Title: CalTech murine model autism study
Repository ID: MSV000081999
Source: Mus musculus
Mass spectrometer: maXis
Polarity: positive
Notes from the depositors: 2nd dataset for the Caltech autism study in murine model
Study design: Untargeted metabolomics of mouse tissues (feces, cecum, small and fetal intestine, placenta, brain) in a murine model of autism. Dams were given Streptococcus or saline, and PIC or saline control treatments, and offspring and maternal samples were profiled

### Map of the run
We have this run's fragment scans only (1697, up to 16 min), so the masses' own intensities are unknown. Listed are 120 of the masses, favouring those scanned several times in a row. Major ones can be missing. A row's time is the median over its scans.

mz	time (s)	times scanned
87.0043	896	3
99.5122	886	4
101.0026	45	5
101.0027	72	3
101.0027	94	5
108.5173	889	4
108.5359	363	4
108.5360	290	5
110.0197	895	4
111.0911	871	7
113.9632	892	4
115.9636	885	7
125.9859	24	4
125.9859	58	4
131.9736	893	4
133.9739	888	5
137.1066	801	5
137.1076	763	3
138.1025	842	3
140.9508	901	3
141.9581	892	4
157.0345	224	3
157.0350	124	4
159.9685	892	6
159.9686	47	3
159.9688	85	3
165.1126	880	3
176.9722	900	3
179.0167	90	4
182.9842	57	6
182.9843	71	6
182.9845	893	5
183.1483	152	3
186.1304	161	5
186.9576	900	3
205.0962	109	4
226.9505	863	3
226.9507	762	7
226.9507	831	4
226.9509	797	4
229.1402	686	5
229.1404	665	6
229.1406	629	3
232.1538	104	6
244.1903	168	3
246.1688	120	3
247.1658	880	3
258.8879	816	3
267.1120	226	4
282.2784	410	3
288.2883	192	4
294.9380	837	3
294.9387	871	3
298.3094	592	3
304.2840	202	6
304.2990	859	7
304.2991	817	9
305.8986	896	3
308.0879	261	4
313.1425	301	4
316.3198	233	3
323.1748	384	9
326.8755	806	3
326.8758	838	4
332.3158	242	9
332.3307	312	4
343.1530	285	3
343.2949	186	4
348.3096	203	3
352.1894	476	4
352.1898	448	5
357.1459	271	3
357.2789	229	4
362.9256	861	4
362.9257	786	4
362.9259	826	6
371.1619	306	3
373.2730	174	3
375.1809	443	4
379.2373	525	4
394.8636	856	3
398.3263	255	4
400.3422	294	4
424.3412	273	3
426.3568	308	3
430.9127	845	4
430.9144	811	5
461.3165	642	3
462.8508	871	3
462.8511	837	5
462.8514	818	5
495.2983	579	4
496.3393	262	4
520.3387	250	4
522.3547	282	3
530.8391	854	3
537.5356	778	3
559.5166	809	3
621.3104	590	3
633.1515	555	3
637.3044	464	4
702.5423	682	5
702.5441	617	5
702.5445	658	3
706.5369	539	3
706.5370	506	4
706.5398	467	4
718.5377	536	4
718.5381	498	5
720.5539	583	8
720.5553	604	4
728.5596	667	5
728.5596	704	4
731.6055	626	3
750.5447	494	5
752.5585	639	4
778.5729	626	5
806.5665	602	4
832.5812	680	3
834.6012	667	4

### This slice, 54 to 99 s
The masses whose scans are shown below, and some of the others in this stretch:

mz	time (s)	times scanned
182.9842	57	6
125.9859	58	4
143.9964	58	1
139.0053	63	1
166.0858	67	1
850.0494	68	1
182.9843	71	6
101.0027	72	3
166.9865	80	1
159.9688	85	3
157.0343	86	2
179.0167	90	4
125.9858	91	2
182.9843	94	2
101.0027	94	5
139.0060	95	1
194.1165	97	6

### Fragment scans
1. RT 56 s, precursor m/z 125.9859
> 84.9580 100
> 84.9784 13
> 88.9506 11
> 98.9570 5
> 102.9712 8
Reads as calcium adduct ion (CaC3H4NO2+). A better scan would help confirm this.

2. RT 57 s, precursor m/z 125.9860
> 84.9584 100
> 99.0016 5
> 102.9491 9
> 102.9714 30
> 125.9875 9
Reads as calcium adduct ion (CaC3H4NO2+). A better scan would help confirm this.

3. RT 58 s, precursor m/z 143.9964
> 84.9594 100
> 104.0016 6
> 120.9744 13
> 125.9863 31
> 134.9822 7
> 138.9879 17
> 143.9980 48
Likely inorganic or metal-containing ion.

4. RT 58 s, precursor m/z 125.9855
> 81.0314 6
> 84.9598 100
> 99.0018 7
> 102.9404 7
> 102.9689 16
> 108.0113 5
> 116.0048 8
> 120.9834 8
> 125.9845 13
Reads as calcium adduct ion (CaC3H4NO2+).

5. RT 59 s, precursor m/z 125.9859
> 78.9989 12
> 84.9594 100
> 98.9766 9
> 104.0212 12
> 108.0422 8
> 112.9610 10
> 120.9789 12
Reads as calcium adduct ion (CaC3H4NO2+). A better scan would help confirm this.

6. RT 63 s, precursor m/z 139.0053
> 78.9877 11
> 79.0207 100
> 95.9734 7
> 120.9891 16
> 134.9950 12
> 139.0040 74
Formula candidates: C3H7O4S+, score 0.10. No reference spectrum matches.

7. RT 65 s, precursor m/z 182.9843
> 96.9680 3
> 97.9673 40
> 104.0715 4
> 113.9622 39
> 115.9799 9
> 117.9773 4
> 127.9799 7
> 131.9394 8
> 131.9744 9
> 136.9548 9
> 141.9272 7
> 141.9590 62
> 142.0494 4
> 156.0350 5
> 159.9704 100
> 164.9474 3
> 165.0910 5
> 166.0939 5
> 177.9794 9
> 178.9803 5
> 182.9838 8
Likely inorganic or metal-containing ion.

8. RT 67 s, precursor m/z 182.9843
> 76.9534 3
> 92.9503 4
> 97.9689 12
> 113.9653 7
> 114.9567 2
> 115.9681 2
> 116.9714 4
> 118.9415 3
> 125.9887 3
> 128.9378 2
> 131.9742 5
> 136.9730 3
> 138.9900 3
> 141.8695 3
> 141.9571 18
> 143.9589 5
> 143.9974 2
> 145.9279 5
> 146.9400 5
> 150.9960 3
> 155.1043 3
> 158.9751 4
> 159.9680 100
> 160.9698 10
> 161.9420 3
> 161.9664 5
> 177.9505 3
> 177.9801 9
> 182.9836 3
Likely inorganic or metal-containing ion.

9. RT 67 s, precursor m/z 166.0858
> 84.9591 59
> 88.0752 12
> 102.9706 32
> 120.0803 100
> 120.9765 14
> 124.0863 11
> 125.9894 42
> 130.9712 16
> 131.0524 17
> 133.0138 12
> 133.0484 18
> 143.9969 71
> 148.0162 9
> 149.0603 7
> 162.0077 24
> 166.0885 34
Likely Phenylalanine, NC(Cc1ccccc1)C(=O)O (C9H11NO2, [M+H]+). Much of the strong signal is not assigned to this ion.

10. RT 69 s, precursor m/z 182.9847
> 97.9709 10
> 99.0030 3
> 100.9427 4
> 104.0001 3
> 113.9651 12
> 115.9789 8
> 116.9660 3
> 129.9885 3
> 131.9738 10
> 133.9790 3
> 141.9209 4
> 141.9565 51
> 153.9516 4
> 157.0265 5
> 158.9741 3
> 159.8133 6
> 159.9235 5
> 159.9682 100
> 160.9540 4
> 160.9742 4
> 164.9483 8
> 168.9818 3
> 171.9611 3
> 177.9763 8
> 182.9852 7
Likely inorganic or metal-containing ion.

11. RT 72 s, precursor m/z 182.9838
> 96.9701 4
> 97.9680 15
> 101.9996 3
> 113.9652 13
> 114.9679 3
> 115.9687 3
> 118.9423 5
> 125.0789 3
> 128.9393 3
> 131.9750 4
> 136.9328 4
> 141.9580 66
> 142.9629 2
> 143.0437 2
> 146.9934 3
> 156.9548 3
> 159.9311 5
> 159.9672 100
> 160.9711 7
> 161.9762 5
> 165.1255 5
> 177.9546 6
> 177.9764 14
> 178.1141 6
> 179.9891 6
Likely inorganic or metal-containing ion.

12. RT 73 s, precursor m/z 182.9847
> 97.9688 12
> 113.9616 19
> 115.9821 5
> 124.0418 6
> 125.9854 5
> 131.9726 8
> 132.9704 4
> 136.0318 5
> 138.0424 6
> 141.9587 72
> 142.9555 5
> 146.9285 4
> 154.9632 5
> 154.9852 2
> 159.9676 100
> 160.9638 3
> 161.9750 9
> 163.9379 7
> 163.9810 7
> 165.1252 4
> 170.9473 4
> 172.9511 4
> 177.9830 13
Likely inorganic or metal-containing ion.

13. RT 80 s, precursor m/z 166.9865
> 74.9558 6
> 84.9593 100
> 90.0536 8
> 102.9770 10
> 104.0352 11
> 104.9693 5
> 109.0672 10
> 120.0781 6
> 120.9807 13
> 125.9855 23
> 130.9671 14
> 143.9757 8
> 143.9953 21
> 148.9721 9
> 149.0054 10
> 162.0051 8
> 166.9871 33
Likely inorganic or metal-containing ion.

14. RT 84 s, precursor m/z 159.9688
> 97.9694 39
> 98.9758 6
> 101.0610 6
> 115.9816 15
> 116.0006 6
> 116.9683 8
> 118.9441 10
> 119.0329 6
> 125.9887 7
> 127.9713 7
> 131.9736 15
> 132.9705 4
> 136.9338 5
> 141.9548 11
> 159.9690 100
Ion formula probably C4H2NO4S+. A better scan would help confirm this.

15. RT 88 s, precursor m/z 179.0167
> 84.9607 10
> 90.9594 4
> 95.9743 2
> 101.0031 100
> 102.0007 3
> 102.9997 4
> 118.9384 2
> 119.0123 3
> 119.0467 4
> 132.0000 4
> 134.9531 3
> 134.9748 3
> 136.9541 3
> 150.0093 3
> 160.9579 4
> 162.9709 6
Ion formula probably C4H12NaO2S2+. A better scan would help confirm this.
Fragment ions:
  101.0031 C2H6NaOS+

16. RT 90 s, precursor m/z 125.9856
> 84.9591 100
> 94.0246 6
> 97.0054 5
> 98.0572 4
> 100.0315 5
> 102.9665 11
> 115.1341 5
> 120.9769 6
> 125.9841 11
Reads as calcium adduct ion (CaC3H4NO2+). A better scan would help confirm this.

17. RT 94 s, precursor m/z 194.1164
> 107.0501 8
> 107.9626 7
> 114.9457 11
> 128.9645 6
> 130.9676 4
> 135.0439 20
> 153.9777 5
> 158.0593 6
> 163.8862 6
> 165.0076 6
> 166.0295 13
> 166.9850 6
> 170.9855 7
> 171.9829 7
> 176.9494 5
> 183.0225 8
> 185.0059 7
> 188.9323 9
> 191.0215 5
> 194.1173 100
Ion formula C11H16NO2+; adduct and structure open. A better scan would help confirm this.

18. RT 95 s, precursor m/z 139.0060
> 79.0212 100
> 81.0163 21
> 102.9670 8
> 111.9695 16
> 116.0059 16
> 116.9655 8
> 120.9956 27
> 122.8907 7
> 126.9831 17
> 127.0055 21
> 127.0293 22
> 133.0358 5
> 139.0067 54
C3H7O4S+; most likely C3H6O4S as [M+H]+. No structure assigned.
Fragment ions:
  120.9956 C3H5O3S+
  139.0067 C3H7O4S+ (precursor)

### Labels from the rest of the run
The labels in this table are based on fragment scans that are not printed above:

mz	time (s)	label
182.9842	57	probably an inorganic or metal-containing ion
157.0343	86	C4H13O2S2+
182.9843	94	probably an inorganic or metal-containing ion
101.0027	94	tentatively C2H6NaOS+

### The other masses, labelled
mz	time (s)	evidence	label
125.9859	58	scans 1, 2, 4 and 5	probably a calcium adduct ion
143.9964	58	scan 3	probably an inorganic or metal-containing ion
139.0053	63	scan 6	not assigned
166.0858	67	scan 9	likely Phenylalanine, C9H11NO2 [M+H]+ (the spectrum may be mixed)
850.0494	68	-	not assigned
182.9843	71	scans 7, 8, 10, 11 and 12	probably an inorganic or metal-containing ion
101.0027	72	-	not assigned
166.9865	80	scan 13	probably an inorganic or metal-containing ion
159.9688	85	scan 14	tentatively C4H2NO4S+
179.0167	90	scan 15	tentatively C4H12NaO2S2+
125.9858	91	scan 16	probably a calcium adduct ion
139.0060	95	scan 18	probably C3H6O4S [M+H]+
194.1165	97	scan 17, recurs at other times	probably C11H16NO2+ (perhaps background, or a peak's tail)